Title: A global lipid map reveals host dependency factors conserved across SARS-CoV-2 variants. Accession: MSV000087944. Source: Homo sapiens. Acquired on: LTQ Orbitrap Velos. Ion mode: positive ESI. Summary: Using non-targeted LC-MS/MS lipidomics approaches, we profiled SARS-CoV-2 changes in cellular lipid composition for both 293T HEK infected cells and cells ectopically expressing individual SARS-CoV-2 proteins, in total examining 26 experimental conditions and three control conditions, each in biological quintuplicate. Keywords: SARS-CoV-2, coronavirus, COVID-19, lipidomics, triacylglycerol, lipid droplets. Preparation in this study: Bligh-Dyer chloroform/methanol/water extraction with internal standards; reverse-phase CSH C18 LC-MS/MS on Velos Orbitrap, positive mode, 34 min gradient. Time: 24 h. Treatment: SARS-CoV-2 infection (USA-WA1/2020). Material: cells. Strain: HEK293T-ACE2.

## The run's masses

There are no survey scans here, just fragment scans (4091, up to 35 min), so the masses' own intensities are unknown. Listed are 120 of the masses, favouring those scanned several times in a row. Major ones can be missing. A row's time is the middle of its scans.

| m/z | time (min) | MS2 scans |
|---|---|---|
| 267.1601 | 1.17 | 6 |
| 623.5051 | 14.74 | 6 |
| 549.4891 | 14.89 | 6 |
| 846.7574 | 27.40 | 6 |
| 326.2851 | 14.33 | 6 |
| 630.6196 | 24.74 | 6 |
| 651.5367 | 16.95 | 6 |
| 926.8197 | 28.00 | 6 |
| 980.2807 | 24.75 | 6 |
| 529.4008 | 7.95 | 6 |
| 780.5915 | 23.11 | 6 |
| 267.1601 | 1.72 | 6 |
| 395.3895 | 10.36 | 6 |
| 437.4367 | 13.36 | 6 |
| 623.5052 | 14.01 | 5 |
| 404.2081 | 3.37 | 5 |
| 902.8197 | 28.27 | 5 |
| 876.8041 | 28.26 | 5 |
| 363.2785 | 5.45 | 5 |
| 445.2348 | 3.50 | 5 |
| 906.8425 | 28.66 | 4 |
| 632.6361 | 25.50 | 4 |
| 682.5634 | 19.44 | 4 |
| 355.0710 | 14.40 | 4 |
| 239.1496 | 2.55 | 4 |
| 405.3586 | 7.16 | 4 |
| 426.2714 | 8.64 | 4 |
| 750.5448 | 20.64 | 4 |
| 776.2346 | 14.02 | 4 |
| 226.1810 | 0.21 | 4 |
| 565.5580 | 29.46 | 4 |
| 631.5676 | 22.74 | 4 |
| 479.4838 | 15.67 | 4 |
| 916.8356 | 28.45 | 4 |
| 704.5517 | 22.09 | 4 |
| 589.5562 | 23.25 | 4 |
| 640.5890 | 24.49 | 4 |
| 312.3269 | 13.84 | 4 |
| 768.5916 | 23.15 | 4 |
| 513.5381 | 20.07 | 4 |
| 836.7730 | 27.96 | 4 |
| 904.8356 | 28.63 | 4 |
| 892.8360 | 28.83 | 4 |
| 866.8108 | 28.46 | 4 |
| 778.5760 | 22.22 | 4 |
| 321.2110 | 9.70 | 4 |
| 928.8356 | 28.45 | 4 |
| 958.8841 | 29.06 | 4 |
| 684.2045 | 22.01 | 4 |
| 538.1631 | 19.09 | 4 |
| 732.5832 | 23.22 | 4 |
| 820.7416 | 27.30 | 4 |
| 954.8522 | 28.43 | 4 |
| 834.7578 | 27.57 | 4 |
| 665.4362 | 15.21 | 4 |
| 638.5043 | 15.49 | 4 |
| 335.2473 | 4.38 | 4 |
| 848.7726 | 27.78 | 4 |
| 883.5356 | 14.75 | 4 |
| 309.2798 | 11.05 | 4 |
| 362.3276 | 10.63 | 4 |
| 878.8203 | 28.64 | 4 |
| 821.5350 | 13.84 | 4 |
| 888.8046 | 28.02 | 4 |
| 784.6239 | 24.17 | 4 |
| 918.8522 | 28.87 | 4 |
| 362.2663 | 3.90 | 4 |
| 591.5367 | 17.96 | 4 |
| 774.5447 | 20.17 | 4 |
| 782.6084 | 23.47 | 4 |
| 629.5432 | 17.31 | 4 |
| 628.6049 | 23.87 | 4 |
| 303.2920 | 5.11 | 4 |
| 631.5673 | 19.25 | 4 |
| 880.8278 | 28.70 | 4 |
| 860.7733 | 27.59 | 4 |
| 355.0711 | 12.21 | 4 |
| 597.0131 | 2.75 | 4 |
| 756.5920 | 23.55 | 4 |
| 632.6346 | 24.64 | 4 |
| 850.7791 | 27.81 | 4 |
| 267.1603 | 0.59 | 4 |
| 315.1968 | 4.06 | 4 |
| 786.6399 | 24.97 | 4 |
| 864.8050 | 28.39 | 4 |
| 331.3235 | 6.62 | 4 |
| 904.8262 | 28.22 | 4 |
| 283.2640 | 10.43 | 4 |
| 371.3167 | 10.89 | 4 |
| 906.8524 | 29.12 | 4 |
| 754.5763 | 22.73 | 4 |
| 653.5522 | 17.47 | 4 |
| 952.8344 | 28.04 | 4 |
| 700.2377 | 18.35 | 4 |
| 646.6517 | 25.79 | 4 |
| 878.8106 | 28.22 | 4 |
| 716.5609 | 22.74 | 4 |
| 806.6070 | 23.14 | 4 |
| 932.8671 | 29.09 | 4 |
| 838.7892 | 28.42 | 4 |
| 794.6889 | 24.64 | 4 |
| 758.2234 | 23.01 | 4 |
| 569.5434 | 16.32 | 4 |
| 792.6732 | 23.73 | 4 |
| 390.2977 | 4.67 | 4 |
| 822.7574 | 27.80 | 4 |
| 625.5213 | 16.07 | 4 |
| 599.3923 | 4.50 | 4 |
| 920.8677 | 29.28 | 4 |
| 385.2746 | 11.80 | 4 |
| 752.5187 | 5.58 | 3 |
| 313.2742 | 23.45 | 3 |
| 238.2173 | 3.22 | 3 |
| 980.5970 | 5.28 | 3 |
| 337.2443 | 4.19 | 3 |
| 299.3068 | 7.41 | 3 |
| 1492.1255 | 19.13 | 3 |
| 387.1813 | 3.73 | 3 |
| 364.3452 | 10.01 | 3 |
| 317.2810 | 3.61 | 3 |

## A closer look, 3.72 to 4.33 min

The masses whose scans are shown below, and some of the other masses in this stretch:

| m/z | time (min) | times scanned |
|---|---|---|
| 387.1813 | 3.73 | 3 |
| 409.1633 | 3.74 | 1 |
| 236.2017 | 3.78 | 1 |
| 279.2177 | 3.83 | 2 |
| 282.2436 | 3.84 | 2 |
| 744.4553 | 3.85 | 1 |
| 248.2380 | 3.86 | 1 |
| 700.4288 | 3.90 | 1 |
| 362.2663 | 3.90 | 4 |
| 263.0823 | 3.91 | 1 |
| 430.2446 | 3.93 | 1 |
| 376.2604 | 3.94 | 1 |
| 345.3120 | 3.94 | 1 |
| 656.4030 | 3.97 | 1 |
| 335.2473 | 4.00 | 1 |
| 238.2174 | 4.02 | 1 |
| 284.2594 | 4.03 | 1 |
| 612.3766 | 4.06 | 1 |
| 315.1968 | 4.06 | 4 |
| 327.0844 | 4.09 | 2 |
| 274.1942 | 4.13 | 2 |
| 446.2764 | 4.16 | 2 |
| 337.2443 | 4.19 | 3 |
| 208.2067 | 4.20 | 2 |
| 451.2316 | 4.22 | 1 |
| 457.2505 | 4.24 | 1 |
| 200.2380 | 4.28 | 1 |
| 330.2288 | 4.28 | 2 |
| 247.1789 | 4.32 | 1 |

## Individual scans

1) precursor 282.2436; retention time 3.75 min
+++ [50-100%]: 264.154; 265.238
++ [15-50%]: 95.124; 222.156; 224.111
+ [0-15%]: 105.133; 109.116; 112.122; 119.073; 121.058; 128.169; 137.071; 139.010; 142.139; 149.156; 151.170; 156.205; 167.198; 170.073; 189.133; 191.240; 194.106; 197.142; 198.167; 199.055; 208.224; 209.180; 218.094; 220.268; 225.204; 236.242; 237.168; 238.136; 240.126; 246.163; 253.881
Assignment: Best ion formula, uncertain: C17H32NO2+. Much of the strong signal is not assigned to this ion.

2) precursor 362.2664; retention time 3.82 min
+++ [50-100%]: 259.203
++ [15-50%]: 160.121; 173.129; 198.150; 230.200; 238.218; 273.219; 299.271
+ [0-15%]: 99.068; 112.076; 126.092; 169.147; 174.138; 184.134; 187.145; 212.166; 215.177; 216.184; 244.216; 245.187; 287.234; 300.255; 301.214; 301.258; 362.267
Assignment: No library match. Formula candidates: C17H36N3O5+, score 0.25. Small ions: 173.129 C8H17N2O2+.

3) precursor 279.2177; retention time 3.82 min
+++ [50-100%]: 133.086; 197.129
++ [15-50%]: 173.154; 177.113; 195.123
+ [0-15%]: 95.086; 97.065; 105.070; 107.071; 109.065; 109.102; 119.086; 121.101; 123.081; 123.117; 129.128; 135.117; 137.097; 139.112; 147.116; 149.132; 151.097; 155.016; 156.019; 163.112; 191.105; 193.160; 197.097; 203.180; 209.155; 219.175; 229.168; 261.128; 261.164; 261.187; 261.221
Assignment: Ion C14H31O5+, likely [M+H]+ of C14H30O5; structure open. Estimated probability 0.97. Class: Organooxygen compounds.
Peaks:
- 95.086 C7H11+
- 107.071 C4H11O3+
- 109.102 C8H13+
- 123.081 C8H11O+
- 123.117 C9H15+
- 129.128 C8H17O+
- 133.086 C6H13O3+
- 137.097 C9H13O+
- 151.097 C6H15O4+
- 173.154 C10H21O2+
- 177.113 C8H17O4+
- 195.123 C8H19O5+ (loss of C6H12)
Possible structures for C14H30O5 [M+H]+ (probability):
- 2-[2-[2-(2-hexoxyethoxy)ethoxy]ethoxy]ethanol, CCCCCCOCCOCCOCCOCCO (in silico): 9%
- 2-[2-[2-[2-(3-methylpentoxy)ethoxy]ethoxy]ethoxy]ethanol, CCC(C)CCOCCOCCOCCOCCO: 5%
- 2-[2-[2-[2-(4-methylpentoxy)ethoxy]ethoxy]ethoxy]ethanol, CC(C)CCCOCCOCCOCCOCCO: 3%
- other: 83%

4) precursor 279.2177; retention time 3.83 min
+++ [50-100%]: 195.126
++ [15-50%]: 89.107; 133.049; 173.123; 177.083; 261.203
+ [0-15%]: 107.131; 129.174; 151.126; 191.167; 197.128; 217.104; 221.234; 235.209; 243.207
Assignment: Best ion formula, uncertain: C14H31O5+. A better scan would help confirm this. Much of the strong signal is not assigned to this ion.

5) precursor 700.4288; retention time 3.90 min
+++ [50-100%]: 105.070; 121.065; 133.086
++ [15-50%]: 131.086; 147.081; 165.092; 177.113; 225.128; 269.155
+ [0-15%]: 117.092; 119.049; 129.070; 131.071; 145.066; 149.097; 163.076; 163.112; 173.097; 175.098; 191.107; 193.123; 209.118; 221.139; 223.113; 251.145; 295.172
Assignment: Ion C36H62NO12+, likely [M+NH4]+ of C36H58O12; structure open. Estimated probability 0.93.
Peaks:
- 105.070 C8H9+
- 119.049 C8H7O+
- 121.065 C8H9O+
- 131.071 C6H11O3+
- 131.086 C10H11+
- 133.086 C6H13O3+
- 147.081 C10H11O+
- 149.097 C10H13O+
- 165.092 C10H13O2+
- 177.113 C8H17O4+
- 191.107 C12H15O2+
- 193.123 C12H17O2+
- 209.118 C12H17O3+
- 223.113 C16H15O+
- 225.128 C16H17O+
- 251.145 C18H19O+
- 269.155 C18H21O2+

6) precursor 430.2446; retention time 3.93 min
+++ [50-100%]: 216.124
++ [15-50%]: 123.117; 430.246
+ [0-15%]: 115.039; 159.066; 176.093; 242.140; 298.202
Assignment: Ion formula C21H36NO8+; adduct and structure open. Estimated probability 0.94. Class: Carboxylic acids and derivatives.
Peaks:
- 123.117 C9H15+
- 176.093 C7H14NO4+
- 216.124 C10H18NO4+
- 242.140 C12H20NO4+
- 430.246 C21H36NO8+ precursor

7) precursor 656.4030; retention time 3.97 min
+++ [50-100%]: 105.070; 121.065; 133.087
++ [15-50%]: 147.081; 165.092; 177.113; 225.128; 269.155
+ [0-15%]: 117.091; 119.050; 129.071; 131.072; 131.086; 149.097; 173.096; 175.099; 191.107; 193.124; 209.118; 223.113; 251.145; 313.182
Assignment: Ion C34H58NO11+, likely [M+NH4]+ of C34H54O11; structure open. Estimated probability 0.94.
Peaks:
- 105.070 C8H9+
- 119.050 C8H7O+
- 121.065 C8H9O+
- 131.072 C6H11O3+
- 131.086 C10H11+
- 133.087 C6H13O3+
- 147.081 C10H11O+
- 149.097 C10H13O+
- 165.092 C10H13O2+
- 177.113 C8H17O4+
- 193.124 C12H17O2+
- 209.118 C12H17O3+
- 223.113 C16H15O+
- 225.128 C16H17O+
- 251.145 C18H19O+
- 269.155 C18H21O2+
Possible structures for C34H54O11 [M+NH4]+ (probability):
- CC(c1ccccc1)c1ccc(OCCOCCOCCOCCOCCOCCOCCOCCOCCOCCO)cc1 (in silico): 8%
- CC(c1ccccc1)c1ccccc1OCCOCCOCCOCCOCCOCCOCCOCCOCCOCCO (in silico): 3%
- other: 89%

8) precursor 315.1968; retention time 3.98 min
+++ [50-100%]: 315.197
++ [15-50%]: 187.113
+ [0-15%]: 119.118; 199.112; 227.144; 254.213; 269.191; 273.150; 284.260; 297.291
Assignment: [M+H]+ of C20H26O3, probably CC(C)c1ccc2c(c1)C(=O)CC1C(C)(C(=O)O)CCCC21C. Estimated probability 0.71. Class: Prenol lipids.
Peaks:
- 187.113 C13H15O+
- 269.191 C19H25O+ (loss of CH2O2)
- 315.197 C20H27O3+ precursor
Possible structures for C20H26O3 [M+H]+ (probability):
- CC(C)c1ccc2c(c1)C(=O)CC1C(C)(C(=O)O)CCCC21C: 71%
- CC(C)c1ccc2c(c1)CC(=O)C1C(C)(C(=O)O)CCCC21C: 6%
- CC(C)c1ccc2c(c1)C(=O)CC1C(C)(OC=O)CCCC21C: 4%
- CC(C)c1ccc2c(c1)C(=O)CC1(C)C(C(=O)O)CCCC21C: 3%
- other: 16%

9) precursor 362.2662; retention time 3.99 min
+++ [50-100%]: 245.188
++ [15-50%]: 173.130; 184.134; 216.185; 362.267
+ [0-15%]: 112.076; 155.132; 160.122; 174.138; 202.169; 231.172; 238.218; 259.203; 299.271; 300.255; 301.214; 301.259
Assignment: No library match. Formula candidates: C17H36N3O5+, score 0.68. Top candidate: [M+H]+ of C17H35N3O5. Assuming C17H36N3O5+: assigned ions: 301.214 C15H29N2O4+, 245.188 C12H25N2O3+, 238.218 C15H28NO+, 231.172 C11H23N2O3+, 184.134 C10H18NO2+, 173.130 C8H17N2O2+.

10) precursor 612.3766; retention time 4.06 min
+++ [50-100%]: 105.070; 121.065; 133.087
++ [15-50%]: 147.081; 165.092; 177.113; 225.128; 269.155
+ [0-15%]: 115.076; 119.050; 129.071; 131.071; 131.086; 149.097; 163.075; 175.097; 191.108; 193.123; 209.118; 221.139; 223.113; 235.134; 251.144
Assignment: Ion C32H54NO10+, likely [M+NH4]+ of C32H50O10; structure open. Estimated probability 0.87.
Peaks:
- 105.070 C8H9+
- 119.050 C8H7O+
- 121.065 C8H9O+
- 131.071 C6H11O3+
- 131.086 C10H11+
- 133.087 C6H13O3+
- 147.081 C10H11O+
- 149.097 C10H13O+
- 165.092 C10H13O2+
- 177.113 C8H17O4+
- 193.123 C12H17O2+
- 209.118 C12H17O3+
- 223.113 C16H15O+
- 225.128 C16H17O+
- 251.144 C18H19O+
- 269.155 C18H21O2+
Possible structures for C32H50O10 [M+NH4]+ (probability):
- CC(c1ccccc1)c1ccc(OCCOCCOCCOCCOCCOCCOCCOCCOCCO)cc1 (in silico): 9%
- OCCOCCOCCOCCOCCOCCOCCOCCOCCOc1ccccc1CCc1ccccc1 (in silico): 3%
- other: 88%

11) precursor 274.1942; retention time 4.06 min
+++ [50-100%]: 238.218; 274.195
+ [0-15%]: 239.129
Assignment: Best ion formula, uncertain: C15H29ClNO+. Estimated probability 0.79.
Peaks:
- 238.218 C15H28NO+ (loss of HCl)
- 274.195 C15H29ClNO+ precursor

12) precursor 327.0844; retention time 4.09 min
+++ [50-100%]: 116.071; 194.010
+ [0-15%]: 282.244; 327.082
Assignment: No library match. Formula candidates: C14H19N2O3S2+, score 0.67. Top candidate: [M+H]+ of C14H18N2O3S2. Assuming C14H19N2O3S2+: fragment formulas: 194.010 C9H8NS2+, 116.071 C5H10NO2+.

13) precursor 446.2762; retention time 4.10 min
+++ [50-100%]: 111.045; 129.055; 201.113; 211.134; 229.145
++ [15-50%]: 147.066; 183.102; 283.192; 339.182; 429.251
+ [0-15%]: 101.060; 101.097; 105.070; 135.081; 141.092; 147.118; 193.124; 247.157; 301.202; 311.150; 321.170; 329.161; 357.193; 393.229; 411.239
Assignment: Ion C22H40NO8+, likely [M+NH4]+ of C22H36O8; structure open. Estimated probability 0.89.
Peaks:
- 101.060 C5H9O2+
- 105.070 C8H9+
- 111.045 C6H7O2+
- 129.055 C6H9O3+
- 141.092 C8H13O2+
- 147.066 C6H11O4+
- 183.102 C10H15O3+
- 193.124 C12H17O2+
- 201.113 C10H17O4+
- 211.134 C12H19O3+
- 229.145 C12H21O4+
- 283.192 C16H27O4+
- 301.202 C16H29O5+
- 329.161 C16H25O7+
- 357.193 C18H29O7+ (loss of C4H11NO)
- 411.239 C22H35O7+ (loss of H2O + NH3)
- 429.251 C22H37O8+ (loss of NH3)
Possible structures for C22H36O8 [M+NH4]+ (probability):
- O=C1CCCCC(=O)OCCCCOC(=O)CCCCC(=O)OCCCCCCO1 (in silico): 9%
- CC1(C)COC(=O)CCCCC(=O)OCC(C)(C)COC(=O)CCCCC(=O)OC1: 4%
- O=C1CCCCCCC(=O)OCCCCOC(=O)CCCCC(=O)OCCCCO1 (in silico): 3%
- other: 84%

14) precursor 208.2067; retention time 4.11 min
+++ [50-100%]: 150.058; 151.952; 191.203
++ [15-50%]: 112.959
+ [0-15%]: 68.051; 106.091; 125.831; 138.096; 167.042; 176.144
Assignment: Best ion formula, uncertain: C14H26N+. Much of the strong signal is not assigned to this ion.

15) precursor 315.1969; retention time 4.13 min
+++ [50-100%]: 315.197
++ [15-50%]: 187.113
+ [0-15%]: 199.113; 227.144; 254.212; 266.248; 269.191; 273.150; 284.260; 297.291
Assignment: Formula C20H26O3, ion [M+H]+. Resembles 1,4a-dimethyl-9-oxo-7-propan-2-yl-3,4,10,10a-tetrahydro-2H-phenanthrene-1-carboxylic acid (CC(C)c1ccc2c(c1)C(=O)CC1C(C)(C(=O)O)CCCC21C) but not peak for peak; possibly an isomer. Belongs to Lipids and lipid-like molecules > Prenol lipids.
Peaks:
- 187.113 C13H15O+
- 199.113 C14H15O+
- 227.144 C16H19O+ (loss of C4H8O2)
- 269.191 C19H25O+ (loss of CH2O2)
- 273.150 C17H21O3+ (loss of C3H6)
- 315.197 C20H27O3+ precursor

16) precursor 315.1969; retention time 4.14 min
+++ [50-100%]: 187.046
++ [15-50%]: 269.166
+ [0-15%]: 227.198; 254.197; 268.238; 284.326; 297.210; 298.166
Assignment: Ion formula C20H27O3+; adduct and structure open. A better scan would help confirm this. Much of the strong signal is not assigned to this ion.

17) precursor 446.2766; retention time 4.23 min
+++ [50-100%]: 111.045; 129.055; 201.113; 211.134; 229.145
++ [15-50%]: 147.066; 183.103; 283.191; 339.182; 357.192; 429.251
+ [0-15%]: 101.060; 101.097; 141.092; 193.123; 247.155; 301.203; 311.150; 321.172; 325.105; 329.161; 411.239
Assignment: Ion C22H40NO8+, likely [M+NH4]+ of C22H36O8; structure open. Estimated probability 0.89.
Peaks:
- 101.060 C5H9O2+
- 111.045 C6H7O2+
- 129.055 C6H9O3+
- 141.092 C8H13O2+
- 147.066 C6H11O4+
- 183.103 C10H15O3+
- 193.123 C12H17O2+
- 201.113 C10H17O4+
- 211.134 C12H19O3+
- 229.145 C12H21O4+
- 283.191 C16H27O4+
- 301.203 C16H29O5+
- 329.161 C16H25O7+
- 357.192 C18H29O7+ (loss of C4H11NO)
- 411.239 C22H35O7+ (loss of H2O + NH3)
- 429.251 C22H37O8+ (loss of NH3)
Possible structures for C22H36O8 [M+NH4]+ (probability):
- O=C1CCCCC(=O)OCCCCOC(=O)CCCCC(=O)OCCCCCCO1 (in silico): 9%
- CC1(C)COC(=O)CCCCC(=O)OCC(C)(C)COC(=O)CCCCC(=O)OC1: 4%
- O=C1CCCCCCC(=O)OCCCCOC(=O)CCCCC(=O)OCCCCO1 (in silico): 3%
- other: 84%

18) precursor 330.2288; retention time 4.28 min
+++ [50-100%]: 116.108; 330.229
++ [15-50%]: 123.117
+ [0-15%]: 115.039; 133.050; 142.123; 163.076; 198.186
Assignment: Ion C17H32NO5+, likely [M+H]+ of C17H31NO5; structure open. Estimated probability 0.95. Class: Fatty Acyls.
Peaks:
- 116.108 C6H14NO+
- 123.117 C9H15+
- 142.123 C8H16NO+
- 330.229 C17H32NO5+ precursor
Possible structures for C17H31NO5 [M+H]+ (probability):
- COCCN1C(C)(C)CC(OC(=O)CCCC(=O)O)CC1(C)C (in silico): 9%
- COCCN1C(C)(C)CC(OC(=O)CCC(=O)OC)CC1(C)C (in silico): 6%
- other: 85%

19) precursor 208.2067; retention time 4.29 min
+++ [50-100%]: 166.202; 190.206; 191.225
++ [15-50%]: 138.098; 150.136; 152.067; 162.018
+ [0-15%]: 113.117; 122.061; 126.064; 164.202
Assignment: Best ion formula, uncertain: C14H26N+. Much of the strong signal is not assigned to this ion.

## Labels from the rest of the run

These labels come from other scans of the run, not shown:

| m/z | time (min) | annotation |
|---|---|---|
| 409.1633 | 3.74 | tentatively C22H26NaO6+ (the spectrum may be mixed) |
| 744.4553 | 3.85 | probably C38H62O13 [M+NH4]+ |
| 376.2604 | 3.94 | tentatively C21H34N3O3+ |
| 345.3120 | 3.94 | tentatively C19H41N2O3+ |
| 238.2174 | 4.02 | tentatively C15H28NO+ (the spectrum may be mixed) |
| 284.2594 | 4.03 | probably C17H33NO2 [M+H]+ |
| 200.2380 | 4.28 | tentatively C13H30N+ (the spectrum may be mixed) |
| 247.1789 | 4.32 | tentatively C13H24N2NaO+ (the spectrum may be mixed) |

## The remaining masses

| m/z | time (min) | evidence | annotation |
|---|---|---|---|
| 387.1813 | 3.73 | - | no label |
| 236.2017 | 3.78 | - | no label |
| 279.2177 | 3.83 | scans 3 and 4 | probably C14H30O5 [M+H]+ |
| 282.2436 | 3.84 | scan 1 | tentatively C17H32NO2+ (the spectrum may be mixed) |
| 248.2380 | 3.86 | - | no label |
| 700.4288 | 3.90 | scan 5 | probably C36H58O12 [M+NH4]+ |
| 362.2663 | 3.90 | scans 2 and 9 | no label |
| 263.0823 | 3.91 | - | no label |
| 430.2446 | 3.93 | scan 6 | C21H36NO8+ |
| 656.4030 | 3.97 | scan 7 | probably C34H54O11 [M+NH4]+ |
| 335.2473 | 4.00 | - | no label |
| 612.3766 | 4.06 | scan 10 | probably C32H50O10 [M+NH4]+ |
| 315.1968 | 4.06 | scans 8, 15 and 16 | likely CC(C)c1ccc2c(c1)C(=O)CC1C(C)(C(=O)O)CCCC21C, C20H26O3 [M+H]+ |
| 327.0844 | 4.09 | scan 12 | no label |
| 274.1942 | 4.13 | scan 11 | tentatively C15H29ClNO+ |
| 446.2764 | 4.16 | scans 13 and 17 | probably C22H36O8 [M+NH4]+ |
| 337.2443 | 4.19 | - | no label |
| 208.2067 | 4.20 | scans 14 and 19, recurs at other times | tentatively C14H26N+ (the spectrum may be mixed) (perhaps background, or a peak's tail) |
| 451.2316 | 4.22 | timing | probably [M+Na]+ of the molecule that gives 446.2764 (C22H36O8) |
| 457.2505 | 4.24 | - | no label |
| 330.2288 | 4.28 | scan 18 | probably C17H31NO5 [M+H]+ |

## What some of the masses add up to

- At 4.16 min, 2 masses probably come from one molecule, C22H36O8: 446.2764 [M+NH4]+ and 451.2316 [M+Na]+.